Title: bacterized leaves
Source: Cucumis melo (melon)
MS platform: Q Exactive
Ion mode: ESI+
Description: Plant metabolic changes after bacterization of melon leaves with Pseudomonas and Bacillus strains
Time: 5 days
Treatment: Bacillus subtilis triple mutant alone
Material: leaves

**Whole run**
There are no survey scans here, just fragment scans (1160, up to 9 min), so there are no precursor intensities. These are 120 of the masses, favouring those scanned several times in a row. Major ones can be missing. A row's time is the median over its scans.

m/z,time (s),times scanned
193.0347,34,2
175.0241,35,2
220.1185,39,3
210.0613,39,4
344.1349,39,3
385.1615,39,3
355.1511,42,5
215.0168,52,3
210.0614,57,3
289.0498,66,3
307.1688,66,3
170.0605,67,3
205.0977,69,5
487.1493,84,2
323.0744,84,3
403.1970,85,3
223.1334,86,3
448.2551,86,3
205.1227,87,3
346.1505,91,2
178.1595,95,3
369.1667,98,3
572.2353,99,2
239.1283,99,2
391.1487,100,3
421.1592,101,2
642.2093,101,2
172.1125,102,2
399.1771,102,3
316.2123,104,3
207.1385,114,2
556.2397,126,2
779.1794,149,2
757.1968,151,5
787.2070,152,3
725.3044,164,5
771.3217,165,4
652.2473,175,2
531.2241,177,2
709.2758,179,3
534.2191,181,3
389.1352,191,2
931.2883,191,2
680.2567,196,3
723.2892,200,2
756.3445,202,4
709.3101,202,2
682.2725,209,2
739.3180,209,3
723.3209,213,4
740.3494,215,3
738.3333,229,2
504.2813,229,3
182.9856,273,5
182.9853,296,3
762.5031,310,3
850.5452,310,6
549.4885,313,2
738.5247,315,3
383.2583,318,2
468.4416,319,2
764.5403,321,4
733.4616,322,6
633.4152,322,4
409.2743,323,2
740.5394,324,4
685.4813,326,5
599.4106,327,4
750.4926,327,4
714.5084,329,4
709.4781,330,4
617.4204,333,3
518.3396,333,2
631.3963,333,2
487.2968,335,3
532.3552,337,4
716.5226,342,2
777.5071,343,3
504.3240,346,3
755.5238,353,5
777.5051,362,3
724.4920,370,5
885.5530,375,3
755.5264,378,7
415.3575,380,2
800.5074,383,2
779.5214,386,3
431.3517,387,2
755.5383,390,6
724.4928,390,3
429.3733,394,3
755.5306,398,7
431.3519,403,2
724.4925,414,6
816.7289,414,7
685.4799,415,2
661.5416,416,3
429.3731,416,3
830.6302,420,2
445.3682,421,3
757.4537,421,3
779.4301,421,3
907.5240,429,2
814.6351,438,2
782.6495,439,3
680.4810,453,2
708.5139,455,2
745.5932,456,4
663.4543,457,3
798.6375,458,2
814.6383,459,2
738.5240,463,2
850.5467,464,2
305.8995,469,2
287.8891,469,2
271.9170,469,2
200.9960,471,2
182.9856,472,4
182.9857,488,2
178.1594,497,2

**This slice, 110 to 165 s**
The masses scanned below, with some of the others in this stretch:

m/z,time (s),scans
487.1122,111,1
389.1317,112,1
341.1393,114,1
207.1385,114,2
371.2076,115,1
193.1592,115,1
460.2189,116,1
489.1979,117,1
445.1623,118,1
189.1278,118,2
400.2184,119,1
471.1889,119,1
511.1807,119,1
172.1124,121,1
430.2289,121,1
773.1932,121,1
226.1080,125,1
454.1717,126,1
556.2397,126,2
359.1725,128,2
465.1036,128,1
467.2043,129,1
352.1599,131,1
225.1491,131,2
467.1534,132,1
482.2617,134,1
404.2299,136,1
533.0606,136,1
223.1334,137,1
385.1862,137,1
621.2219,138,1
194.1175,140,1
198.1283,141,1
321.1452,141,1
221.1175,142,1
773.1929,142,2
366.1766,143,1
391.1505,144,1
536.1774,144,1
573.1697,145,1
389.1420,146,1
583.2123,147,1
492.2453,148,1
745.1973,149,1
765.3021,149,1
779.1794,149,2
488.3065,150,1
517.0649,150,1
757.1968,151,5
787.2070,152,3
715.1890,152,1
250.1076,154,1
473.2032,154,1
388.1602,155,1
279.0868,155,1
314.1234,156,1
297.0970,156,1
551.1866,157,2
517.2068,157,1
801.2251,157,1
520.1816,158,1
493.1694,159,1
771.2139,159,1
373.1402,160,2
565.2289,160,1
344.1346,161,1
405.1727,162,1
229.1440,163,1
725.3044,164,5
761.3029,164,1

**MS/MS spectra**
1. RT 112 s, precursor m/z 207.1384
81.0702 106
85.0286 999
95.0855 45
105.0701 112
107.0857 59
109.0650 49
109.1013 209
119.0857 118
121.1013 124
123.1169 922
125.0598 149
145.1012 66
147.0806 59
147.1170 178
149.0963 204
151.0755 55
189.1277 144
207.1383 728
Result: The ion is C13H19O2+. Confidence 0.99.
Fragment ions:
- 81.0702 C6H9+
- 85.0286 C4H5O2+
- 95.0855 C7H11+
- 105.0701 C8H9+
- 107.0857 C8H11+
- 109.0650 C7H9O+ (C6H10O lost)
- 109.1013 C8H13+ (C5H6O2 lost)
- 119.0857 C9H11+ (C4H8O2 lost)
- 121.1013 C9H13+ (C4H6O2 lost)
- 123.1169 C9H15+ (C4H4O2 lost)
- 125.0598 C7H9O2+ (C6H10 lost)
- 145.1012 C11H13+ (C2H6O2 lost)
- 147.0806 C10H11O+ (C3H8O lost)
- 147.1170 C11H15+ (C2H4O2 lost)
- 149.0963 C10H13O+ (C3H6O lost)
- 151.0755 C9H11O2+ (C4H8 lost)
- 189.1277 C13H17O+ (H2O lost)
- 207.1383 C13H19O2+ precursor

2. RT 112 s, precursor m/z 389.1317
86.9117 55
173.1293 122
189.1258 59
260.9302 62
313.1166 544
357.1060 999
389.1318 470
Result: Ion C17H22N2NaO7+, likely [M+Na]+ of C17H22N2O7; structure open. Another ion of the same compound would help confirm this. Confidence 0.90.
Fragment ions:
- 189.1258 C11H18NaO+
- 313.1166 C15H18N2NaO4+ (C2H4O3 lost)
- 357.1060 C16H18N2NaO6+ (CH4O lost)
- 389.1318 C17H22N2NaO7+ precursor

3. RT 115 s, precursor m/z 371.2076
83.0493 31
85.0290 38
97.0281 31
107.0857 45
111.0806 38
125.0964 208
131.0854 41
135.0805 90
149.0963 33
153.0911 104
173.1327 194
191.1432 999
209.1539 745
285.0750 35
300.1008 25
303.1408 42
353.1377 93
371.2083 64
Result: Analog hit: icariside B5 | CC1=CC(=O)CC(C)(C)C1(O)CCC(C)OC1OC(CO)C(O)C(O)C1O | [M+H]+ | delta -18.0106 | -H2O. That gives C19H31O7+. Treat the relationship as a lead only.
Fragment ions:
- 83.0493 C5H7O+
- 85.0290 C4H5O2+
- 107.0857 C8H11+
- 111.0806 C7H11O+
- 125.0964 C8H13O+
- 131.0854 C10H11+
- 135.0805 C9H11O+
- 149.0963 C10H13O+
- 153.0911 C9H13O2+
- 173.1327 C13H17+
- 191.1432 C13H19O+
- 209.1539 C13H21O2+
- 371.2083 C19H31O7+ precursor

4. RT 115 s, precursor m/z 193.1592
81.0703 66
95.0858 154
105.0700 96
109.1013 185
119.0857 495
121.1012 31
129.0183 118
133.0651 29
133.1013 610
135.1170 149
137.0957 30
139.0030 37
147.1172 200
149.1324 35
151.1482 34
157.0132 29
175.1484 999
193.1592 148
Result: The ion is C13H21O+. Confidence 1.00.
Candidates, with the chance of each:
- Ionone, CC(=O)C=CC1C(C)=CCCC1(C)C as [M+H]+, p=0.15
- 4-(6,6-dimethyl-2-bicyclo[3.1.1]hept-2-enyl)butan-2-one, CC(=O)CCC1=CCC2CC1C2(C)C as [M+H]+, p=0.03
- C=C1CCC(O)C(C)(C)C1CCC(C)=O as [M+H-H2O]+, p=0.03
- other, p=0.79
Fragment ions:
- 81.0703 C6H9+
- 95.0858 C7H11+ (C6H10O lost)
- 105.0700 C8H9+ (C5H12O lost)
- 109.1013 C8H13+ (C5H8O lost)
- 119.0857 C9H11+ (C4H10O lost)
- 133.1013 C10H13+ (C3H8O lost)
- 135.1170 C10H15+ (C3H6O lost)
- 147.1172 C11H15+ (C2H6O lost)
- 175.1484 C13H19+ (H2O lost)
- 193.1592 C13H21O+ precursor

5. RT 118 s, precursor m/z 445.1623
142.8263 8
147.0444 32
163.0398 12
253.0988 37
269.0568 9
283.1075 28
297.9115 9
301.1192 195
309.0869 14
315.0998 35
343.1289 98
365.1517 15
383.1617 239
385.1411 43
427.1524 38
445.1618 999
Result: Ion C17H30N2NaO8S+, likely [M+Na]+ of C17H30N2O8S; structure open. Another ion of the same compound would help confirm this. Confidence 0.92.
Fragment ions:
- 147.0444 C9H7O2+
- 163.0398 C9H7O3+
- 253.0988 C10H18N2NaO2S+
- 309.0869 C12H18N2NaO4S+
- 343.1289 C13H24N2NaO5S+
- 365.1517 C16H26N2NaO4S+ (CH4O4 lost)
- 383.1617 C16H28N2NaO5S+ (CH2O3 lost)
- 385.1411 C15H26N2NaO6S+ (C2H4O2 lost)
- 427.1524 C17H28N2NaO7S+ (H2O lost)
- 445.1618 C17H30N2NaO8S+ precursor

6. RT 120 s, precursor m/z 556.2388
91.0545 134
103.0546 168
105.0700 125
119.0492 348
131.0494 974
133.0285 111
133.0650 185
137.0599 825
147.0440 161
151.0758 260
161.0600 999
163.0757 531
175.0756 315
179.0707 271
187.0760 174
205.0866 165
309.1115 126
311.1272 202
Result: Tentatively COc1cc(C(OC2OC(CO)C(O)C(O)C2O)C(CO)Oc2ccc(C=CCO)cc2OC)ccc1O or a related isomer (C26H34O12, [M+NH4]+). Confidence 0.53.
Fragment ions:
- 91.0545 C7H7+
- 103.0546 C8H7+
- 105.0700 C8H9+
- 119.0492 C8H7O+
- 131.0494 C9H7O+
- 133.0285 C8H5O2+
- 133.0650 C9H9O+
- 137.0599 C8H9O2+
- 147.0440 C9H7O2+
- 151.0758 C9H11O2+
- 161.0600 C10H9O2+
- 163.0757 C10H11O2+
- 175.0756 C11H11O2+
- 179.0707 C10H11O3+
- 187.0760 C12H11O2+
- 205.0866 C12H13O3+

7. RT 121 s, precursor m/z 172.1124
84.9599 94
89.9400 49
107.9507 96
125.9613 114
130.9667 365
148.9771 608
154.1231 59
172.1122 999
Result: Reads as inorganic or metal-containing ion. Confidence 0.80.

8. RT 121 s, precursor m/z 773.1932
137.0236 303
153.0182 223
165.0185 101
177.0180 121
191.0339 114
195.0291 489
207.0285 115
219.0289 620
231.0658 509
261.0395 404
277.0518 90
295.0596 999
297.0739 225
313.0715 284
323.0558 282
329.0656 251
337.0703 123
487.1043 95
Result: Ion C36H37O19+, likely [M+H]+ of C36H36O19; structure open. Confidence 0.80.
Fragment ions:
- 137.0236 C7H5O3+
- 153.0182 C7H5O4+
- 165.0185 C8H5O4+
- 177.0180 C9H5O4+
- 191.0339 C10H7O4+
- 195.0291 C9H7O5+
- 207.0285 C10H7O5+
- 219.0289 C11H7O5+
- 231.0658 C13H11O4+
- 261.0395 C13H9O6+
- 295.0596 C17H11O5+
- 313.0715 C17H13O6+
- 323.0558 C18H11O6+
- 329.0656 C17H13O7+
- 337.0703 C19H13O6+
- 487.1043 C27H19O9+

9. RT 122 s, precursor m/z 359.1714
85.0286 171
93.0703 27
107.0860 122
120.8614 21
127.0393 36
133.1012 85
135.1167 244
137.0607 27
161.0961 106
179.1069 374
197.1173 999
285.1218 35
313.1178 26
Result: Tentatively CC1(C)CC(OC2OC(CO)C(O)C(O)C2O)CC2(C)OC(=O)C=C12 or a related isomer (C17H26O8, [M+H]+). Confidence 0.61. Class: Organooxygen compounds.
Fragment ions:
- 85.0286 C4H5O2+
- 107.0860 C8H11+
- 133.1012 C10H13+
- 135.1167 C10H15+
- 161.0961 C11H13O+
- 179.1069 C11H15O2+
- 197.1173 C11H17O3+

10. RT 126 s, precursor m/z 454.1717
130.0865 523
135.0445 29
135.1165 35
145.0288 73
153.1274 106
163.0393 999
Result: The ion is C21H28NO10+. Confidence 0.95.
Fragment ions:
- 130.0865 C6H12NO2+
- 145.0288 C9H5O2+
- 153.1274 C10H17O+
- 163.0393 C9H7O3+

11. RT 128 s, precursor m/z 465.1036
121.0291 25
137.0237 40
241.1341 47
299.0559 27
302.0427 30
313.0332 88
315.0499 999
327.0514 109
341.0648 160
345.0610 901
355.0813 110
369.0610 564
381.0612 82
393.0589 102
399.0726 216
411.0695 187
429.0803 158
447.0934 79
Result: The ion is C21H21O12+. Confidence 1.00.
Fragment ions:
- 313.0332 C16H9O7+
- 315.0499 C16H11O7+
- 327.0514 C17H11O7+
- 341.0648 C18H13O7+
- 345.0610 C17H13O8+
- 355.0813 C19H15O7+
- 369.0610 C19H13O8+
- 381.0612 C20H13O8+
- 399.0726 C20H15O9+
- 411.0695 C21H15O9+ (3 H2O lost)
- 429.0803 C21H17O10+ (2 H2O lost)
- 447.0934 C21H19O11+ (H2O lost)

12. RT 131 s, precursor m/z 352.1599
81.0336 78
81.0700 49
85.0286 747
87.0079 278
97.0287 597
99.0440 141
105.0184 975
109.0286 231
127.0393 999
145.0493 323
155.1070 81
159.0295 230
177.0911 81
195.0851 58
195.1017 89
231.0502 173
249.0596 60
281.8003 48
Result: Ion C14H26NO9+, likely [M+NH4]+ of C14H22O9; structure open. Confidence 0.98.
Fragment ions:
- 81.0336 C5H5O+
- 81.0700 C6H9+
- 85.0286 C4H5O2+
- 87.0079 C3H3O3+
- 97.0287 C5H5O2+
- 99.0440 C5H7O2+
- 105.0184 C3H5O4+
- 109.0286 C6H5O2+
- 127.0393 C6H7O3+
- 145.0493 C6H9O4+
- 155.1070 C9H15O2+
- 159.0295 C6H7O5+
- 177.0911 C11H13O2+
- 195.1017 C11H15O3+
- 249.0596 C9H13O8+

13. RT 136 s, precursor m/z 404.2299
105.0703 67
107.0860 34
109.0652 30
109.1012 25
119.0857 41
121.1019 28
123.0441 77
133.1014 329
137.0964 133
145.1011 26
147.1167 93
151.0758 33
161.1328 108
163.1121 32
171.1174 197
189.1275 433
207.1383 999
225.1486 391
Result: Ion C19H34NO8+, likely [M+NH4]+ of C19H30O8; structure open. Confidence 0.91.
Fragment ions:
- 105.0703 C8H9+
- 119.0857 C9H11+
- 123.0441 C7H7O2+
- 133.1014 C10H13+
- 137.0964 C9H13O+
- 147.1167 C11H15+
- 161.1328 C12H17+
- 171.1174 C13H15+
- 189.1275 C13H17O+
- 207.1383 C13H19O2+
- 225.1486 C13H21O3+

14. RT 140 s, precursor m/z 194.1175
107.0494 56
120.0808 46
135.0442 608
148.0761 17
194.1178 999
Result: Tentatively (4-carboxyphenyl)methyl-trimethylazanium, C[N+](C)(C)Cc1ccc(C(=O)O)cc1 (C11H16NO2, [M]+). Confidence 0.54.
Candidates for C11H16NO2 [M]+, with the chance of each:
- (4-carboxyphenyl)methyl-trimethylazanium, C[N+](C)(C)Cc1ccc(C(=O)O)cc1, p=0.54
- (3-carboxyphenyl)methyl-trimethylazanium, C[N+](C)(C)Cc1cccc(C(=O)O)c1, p=0.06
- other, p=0.40
Fragment ions:
- 107.0494 C7H7O+ (C4H9NO lost)
- 120.0808 C8H10N+ (C3H6O2 lost)
- 135.0442 C8H7O2+ (C3H9N lost)
- 194.1178 C11H16NO2+ precursor

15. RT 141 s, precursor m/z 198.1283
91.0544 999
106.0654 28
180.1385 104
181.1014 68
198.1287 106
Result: The ion is C14H16N+. Confidence 1.00.
Fragment ions:
- 91.0544 C7H7+
- 181.1014 C14H13+ (NH3 lost)
- 198.1287 C14H16N+ precursor

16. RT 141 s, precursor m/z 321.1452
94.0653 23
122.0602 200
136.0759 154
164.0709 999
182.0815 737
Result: The ion is C16H21N2O5+. Confidence 0.98.
Fragment ions:
- 122.0602 C7H8NO+
- 136.0759 C8H10NO+
- 164.0709 C9H10NO2+
- 182.0815 C9H12NO3+

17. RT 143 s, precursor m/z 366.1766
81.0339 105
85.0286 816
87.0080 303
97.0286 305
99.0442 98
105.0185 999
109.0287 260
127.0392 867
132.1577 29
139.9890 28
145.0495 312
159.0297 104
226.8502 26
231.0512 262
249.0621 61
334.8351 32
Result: Ion C15H28NO9+, likely [M+NH4]+ of C15H24O9; structure open. Confidence 0.98.
Candidates for C15H24O9 [M+NH4]+, with the chance of each:
- CCC=CCCOC1OC(COC(=O)CC(=O)O)C(O)C(O)C1O, p=0.43
- other, p=0.57
Fragment ions:
- 81.0339 C5H5O+
- 85.0286 C4H5O2+
- 87.0080 C3H3O3+
- 97.0286 C5H5O2+
- 99.0442 C5H7O2+
- 105.0185 C3H5O4+
- 109.0287 C6H5O2+
- 127.0392 C6H7O3+
- 145.0495 C6H9O4+
- 159.0297 C6H7O5+
- 249.0621 C9H13O8+

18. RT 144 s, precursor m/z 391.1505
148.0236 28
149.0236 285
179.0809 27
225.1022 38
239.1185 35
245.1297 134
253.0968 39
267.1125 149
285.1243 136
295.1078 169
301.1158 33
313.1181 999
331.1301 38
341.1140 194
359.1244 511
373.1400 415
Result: Ion C19H23N2O7+, likely [M+H]+ of C19H22N2O7; structure open. Confidence 0.86.
Candidates for C19H22N2O7 [M+H]+, with the chance of each:
- Cc1c(C=O)[nH]c(Cc2[nH]c(C(=O)O)c(C)c2CCC(=O)O)c1CCC(=O)O, p=0.16
- other, p=0.84
Fragment ions:
- 149.0236 C8H5O3+
- 245.1297 C14H17N2O2+
- 267.1125 C16H15N2O2+
- 285.1243 C16H17N2O3+
- 295.1078 C17H15N2O3+
- 313.1181 C17H17N2O4+ (C2H6O3 lost)
- 341.1140 C18H17N2O5+
- 359.1244 C18H19N2O6+ (CH4O lost)
- 373.1400 C19H21N2O6+ (H2O lost)

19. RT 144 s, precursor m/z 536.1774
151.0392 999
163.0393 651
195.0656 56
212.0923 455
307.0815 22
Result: The ion is C25H30NO12+. Confidence 1.00.
Fragment ions:
- 151.0392 C8H7O3+
- 163.0393 C9H7O3+
- 195.0656 C10H11O4+
- 212.0923 C10H14NO4+

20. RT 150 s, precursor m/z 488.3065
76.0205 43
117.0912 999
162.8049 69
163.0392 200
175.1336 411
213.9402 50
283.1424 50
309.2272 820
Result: Ion C21H46NO11+, likely [M+NH4]+ of C21H42O11; structure open. Confidence 0.98.
Candidates for C21H42O11 [M+NH4]+, with the chance of each:
- CC(O)COC(C)COC(C)COC(C)COC(C)COC1OC(CO)C(O)C(O)C1O (in silico), p=0.09
- CC(CO)OCC(C)OCC(C)OCC(C)OCC(C)OC1OC(CO)C(O)C(O)C1O (in silico), p=0.09
- other, p=0.82
Fragment ions:
- 117.0912 C6H13O2+
- 163.0392 C9H7O3+
- 175.1336 C9H19O3+
- 309.2272 C15H33O6+

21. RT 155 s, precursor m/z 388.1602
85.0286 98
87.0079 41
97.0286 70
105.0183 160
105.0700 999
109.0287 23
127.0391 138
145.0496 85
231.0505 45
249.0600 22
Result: Ion C17H26NO9+, likely [M+NH4]+ of C17H22O9; structure open. Confidence 0.99.
Candidates for C17H22O9 [M+NH4]+, with the chance of each:
- CC(OC1OC(COC(=O)CC(=O)O)C(O)C(O)C1O)c1ccccc1 (in silico), p=0.19
- O=C(O)CC(=O)OCC1OC(OCCc2ccccc2)C(O)C(O)C1O (in silico), p=0.03
- other, p=0.78
Fragment ions:
- 85.0286 C4H5O2+
- 87.0079 C3H3O3+
- 97.0286 C5H5O2+
- 105.0183 C3H5O4+
- 105.0700 C8H9+
- 127.0391 C6H7O3+
- 145.0496 C6H9O4+
- 231.0505 C9H11O7+

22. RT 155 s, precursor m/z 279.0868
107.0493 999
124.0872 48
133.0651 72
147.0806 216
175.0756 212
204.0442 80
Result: The ion is C14H15O6+. Another ion of the same compound would help confirm this. Confidence 0.93.
Fragment ions:
- 107.0493 C7H7O+
- 133.0651 C9H9O+
- 147.0806 C10H11O+
- 175.0756 C11H11O2+

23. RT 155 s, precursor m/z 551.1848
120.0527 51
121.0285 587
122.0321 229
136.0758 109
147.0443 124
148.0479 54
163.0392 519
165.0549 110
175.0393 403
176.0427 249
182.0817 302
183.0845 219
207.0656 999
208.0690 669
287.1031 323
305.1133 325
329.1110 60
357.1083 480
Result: Ion C25H31N2O12+, likely [M+H]+ of C25H30N2O12; structure open. This scan alone may not settle the call. Confidence 0.76.
Fragment ions:
- 121.0285 C7H5O2+
- 136.0758 C8H10NO+
- 147.0443 C9H7O2+
- 163.0392 C9H7O3+
- 165.0549 C9H9O3+
- 175.0393 C10H7O3+
- 182.0817 C9H12NO3+
- 207.0656 C11H11O4+
- 287.1031 C15H15N2O4+
- 305.1133 C15H17N2O5+
- 357.1083 C18H17N2O6+

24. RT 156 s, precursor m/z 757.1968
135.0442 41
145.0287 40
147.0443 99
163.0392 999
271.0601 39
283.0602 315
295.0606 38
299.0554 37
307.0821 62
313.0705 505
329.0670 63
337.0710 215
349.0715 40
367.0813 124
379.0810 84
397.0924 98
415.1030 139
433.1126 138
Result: Tentatively O=C(C=Cc1ccc(O)c(O)c1)OCC1OC(OC2C(c3c(O)cc4oc(-c5ccc(O)cc5)cc(=O)c4c3O)OC(CO)C(O)C2O)C(O)C(O)C1O or a related isomer (C36H36O18, [M+H]+). Confidence 0.53.
Candidates for C36H36O18 [M+H]+, with the chance of each:
- O=C(C=Cc1ccc(O)c(O)c1)OCC1OC(OC2C(c3c(O)cc4oc(-c5ccc(O)cc5)cc(=O)c4c3O)OC(CO)C(O)C2O)C(O)C(O)C1O, p=0.23
- Isovitexin 7-O-(6'''-caffeoyl)-glucopyranoside, O=C(C=Cc1ccc(O)c(O)c1)OCC1OC(Oc2cc3oc(-c4ccc(O)cc4)cc(=O)c3c(O)c2C2OC(CO)C(O)C(O)C2O)C(O)C(O)C1O, p=0.08
- other, p=0.69
Fragment ions:
- 135.0442 C8H7O2+
- 145.0287 C9H5O2+
- 147.0443 C9H7O2+
- 163.0392 C9H7O3+
- 283.0602 C16H11O5+
- 307.0821 C15H15O7+
- 313.0705 C17H13O6+
- 329.0670 C17H13O7+
- 337.0710 C19H13O6+
- 349.0715 C20H13O6+
- 367.0813 C20H15O7+
- 379.0810 C21H15O7+
- 397.0924 C21H17O8+
- 415.1030 C21H19O9+
- 433.1126 C21H21O10+

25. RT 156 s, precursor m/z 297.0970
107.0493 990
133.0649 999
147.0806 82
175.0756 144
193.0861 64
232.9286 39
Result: Ion C14H17O7+, likely [M+H]+ of C14H16O7; structure open. Confidence 0.92.
Candidates for C14H16O7 [M+H]+, with the chance of each:
- O=C(O)CC(=O)OC(CCc1ccc(O)cc1)CC(=O)O (in silico), p=0.21
- other, p=0.79
Fragment ions:
- 107.0493 C7H7O+
- 133.0649 C9H9O+
- 147.0806 C10H11O+
- 175.0756 C11H11O2+
- 193.0861 C11H13O3+

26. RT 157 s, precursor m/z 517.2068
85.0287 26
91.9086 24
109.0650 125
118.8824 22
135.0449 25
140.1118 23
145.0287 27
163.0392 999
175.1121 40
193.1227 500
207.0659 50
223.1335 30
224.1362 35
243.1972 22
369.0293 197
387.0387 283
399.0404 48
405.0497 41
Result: The ion is C27H33O10+. Confidence 0.99.
Fragment ions:
- 109.0650 C7H9O+
- 163.0392 C9H7O3+
- 175.1121 C12H15O+
- 193.1227 C12H17O2+
- 207.0659 C11H11O4+

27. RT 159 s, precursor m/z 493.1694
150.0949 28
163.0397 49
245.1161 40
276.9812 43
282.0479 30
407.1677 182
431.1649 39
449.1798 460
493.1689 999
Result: Ion C22H30NaO11+, likely [M+Na]+ of C22H30O11; structure open. Confidence 0.96.
Fragment ions:
- 163.0397 C9H7O3+
- 245.1161 C13H18NaO3+
- 276.9812 C6H6NaO11+
- 407.1677 C19H28NaO8+ (C3H2O3 lost)
- 449.1798 C21H30NaO9+ (CO2 lost)
- 493.1689 C22H30NaO11+ precursor

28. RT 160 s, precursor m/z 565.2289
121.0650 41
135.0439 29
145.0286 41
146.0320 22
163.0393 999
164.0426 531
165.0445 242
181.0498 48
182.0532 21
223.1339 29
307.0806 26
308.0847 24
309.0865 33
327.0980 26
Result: Ion C28H37O12+, likely [M+H]+ of C28H36O12; structure open. Confidence 0.93.
Fragment ions:
- 121.0650 C8H9O+
- 145.0286 C9H5O2+
- 163.0393 C9H7O3+
- 181.0498 C9H9O4+

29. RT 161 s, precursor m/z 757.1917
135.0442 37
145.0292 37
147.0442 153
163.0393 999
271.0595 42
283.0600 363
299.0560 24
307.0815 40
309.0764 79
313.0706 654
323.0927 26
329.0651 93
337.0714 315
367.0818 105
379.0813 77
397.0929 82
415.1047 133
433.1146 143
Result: Formula candidates: C43H33O13+, score 0.54. Top candidate: [M+H]+ of C43H32O13. Under C43H33O13+: assigned product ions: 433.1146 C21H21O10+, 415.1047 C21H19O9+, 397.0929 C21H17O8+, 379.0813 C21H15O7+, 367.0818 C20H15O7+, 337.0714 C19H13O6+, 329.0651 C17H13O7+, 313.0706 C17H13O6+, 309.0764 C18H13O5+, 307.0815 C15H15O7+, 283.0600 C16H11O5+, 271.0595 C15H11O5+, 163.0393 C9H7O3+, 147.0442 C9H7O2+. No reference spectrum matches.

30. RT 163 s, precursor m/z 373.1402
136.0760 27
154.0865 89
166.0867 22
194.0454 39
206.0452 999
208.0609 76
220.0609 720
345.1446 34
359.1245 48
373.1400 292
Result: Tentative composition C19H21N2O6+. Confidence 0.83.
Fragment ions:
- 154.0865 C8H12NO2+
- 206.0452 C10H8NO4+
- 208.0609 C10H10NO4+
- 220.0609 C11H10NO4+
- 359.1245 C18H19N2O6+ (CH2 lost)
- 373.1400 C19H21N2O6+ precursor

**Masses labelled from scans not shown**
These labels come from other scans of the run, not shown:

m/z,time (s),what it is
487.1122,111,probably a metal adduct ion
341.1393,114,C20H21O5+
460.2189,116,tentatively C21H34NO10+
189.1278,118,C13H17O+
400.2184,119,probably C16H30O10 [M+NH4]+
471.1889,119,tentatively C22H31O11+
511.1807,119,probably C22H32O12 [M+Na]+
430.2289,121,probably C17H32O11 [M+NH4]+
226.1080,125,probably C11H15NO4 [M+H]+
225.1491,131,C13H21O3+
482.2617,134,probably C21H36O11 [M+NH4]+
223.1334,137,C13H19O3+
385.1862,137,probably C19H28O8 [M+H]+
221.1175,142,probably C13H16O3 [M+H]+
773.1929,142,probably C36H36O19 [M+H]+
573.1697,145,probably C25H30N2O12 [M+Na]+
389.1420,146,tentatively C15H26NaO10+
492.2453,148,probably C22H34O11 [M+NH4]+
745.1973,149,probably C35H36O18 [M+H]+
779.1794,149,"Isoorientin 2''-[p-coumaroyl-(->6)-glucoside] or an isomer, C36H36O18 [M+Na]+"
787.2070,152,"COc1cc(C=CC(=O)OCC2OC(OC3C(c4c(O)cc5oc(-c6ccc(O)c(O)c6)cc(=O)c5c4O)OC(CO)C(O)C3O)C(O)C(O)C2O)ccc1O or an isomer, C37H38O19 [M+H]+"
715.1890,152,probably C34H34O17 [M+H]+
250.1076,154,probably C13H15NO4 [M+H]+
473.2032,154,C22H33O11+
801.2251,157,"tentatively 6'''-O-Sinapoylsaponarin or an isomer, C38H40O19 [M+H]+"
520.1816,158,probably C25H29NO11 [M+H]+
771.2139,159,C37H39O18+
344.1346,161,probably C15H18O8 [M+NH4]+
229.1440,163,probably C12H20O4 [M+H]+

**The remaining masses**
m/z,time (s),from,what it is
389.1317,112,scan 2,probably C17H22N2O7 [M+Na]+
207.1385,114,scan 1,C13H19O2+
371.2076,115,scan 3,C19H31O7+
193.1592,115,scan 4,C13H21O+
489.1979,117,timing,probably [M+H]+ of the molecule that gives 511.1807 (C22H32O12)
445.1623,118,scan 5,probably C17H30N2O8S [M+Na]+
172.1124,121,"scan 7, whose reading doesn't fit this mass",unknown
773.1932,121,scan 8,probably C36H36O19 [M+H]+
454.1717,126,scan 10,C21H28NO10+
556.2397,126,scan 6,"tentatively COc1cc(C(OC2OC(CO)C(O)C(O)C2O)C(CO)Oc2ccc(C=CCO)cc2OC)ccc1O or an isomer, C26H34O12 [M+NH4]+"
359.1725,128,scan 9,"tentatively CC1(C)CC(OC2OC(CO)C(O)C(O)C2O)CC2(C)OC(=O)C=C12 or an isomer, C17H26O8 [M+H]+"
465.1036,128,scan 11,C21H21O12+
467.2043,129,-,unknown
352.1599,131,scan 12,probably C14H22O9 [M+NH4]+
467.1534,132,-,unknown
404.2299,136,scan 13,probably C19H30O8 [M+NH4]+
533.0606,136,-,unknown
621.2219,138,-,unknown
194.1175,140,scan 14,"tentatively (4-carboxyphenyl)methyl-trimethylazanium, C11H16NO2 [M]+, usually a lab contaminant"
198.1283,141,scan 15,C14H16N+
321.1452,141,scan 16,C16H21N2O5+
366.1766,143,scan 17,probably C15H24O9 [M+NH4]+
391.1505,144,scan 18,probably C19H22N2O7 [M+H]+
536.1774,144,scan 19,C25H30NO12+
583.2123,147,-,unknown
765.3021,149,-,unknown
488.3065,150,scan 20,probably C21H42O11 [M+NH4]+
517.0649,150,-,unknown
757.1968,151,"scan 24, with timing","tentatively O=C(C=Cc1ccc(O)c(O)c1)OCC1OC(OC2C(c3c(O)cc4oc(-c5ccc(O)cc5)cc(=O)c4c3O)OC(CO)C(O)C2O)C(O)C(O)C1O or an isomer, C36H36O18 [M+H]+, though it may just be [M+H]+ of the molecule that gives 779.1794 (C36H36O18)"
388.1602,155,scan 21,probably C17H22O9 [M+NH4]+
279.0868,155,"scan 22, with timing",probably [M+H-H2O]+ of the molecule that gives 297.0970 (C14H16O7)
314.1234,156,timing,probably [M+NH4]+ of the molecule that gives 297.0970 (C14H16O7)
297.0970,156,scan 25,probably C14H16O7 [M+H]+
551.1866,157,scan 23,probably C25H30N2O12 [M+H]+
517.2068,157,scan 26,C27H33O10+
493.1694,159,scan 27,probably C22H30O11 [M+Na]+
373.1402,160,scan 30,tentatively C19H21N2O6+
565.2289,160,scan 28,probably C28H36O12 [M+H]+
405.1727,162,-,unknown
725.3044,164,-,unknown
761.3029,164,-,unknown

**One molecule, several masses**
- At 119 s, 2 masses probably come from one molecule, C22H32O12: 511.1807 [M+Na]+ and 489.1979 [M+H]+.
- At 156 s, 3 masses probably come from one molecule, C14H16O7: 297.0970 [M+H]+, 314.1234 [M+NH4]+ and 279.0868 [M+H-H2O]+.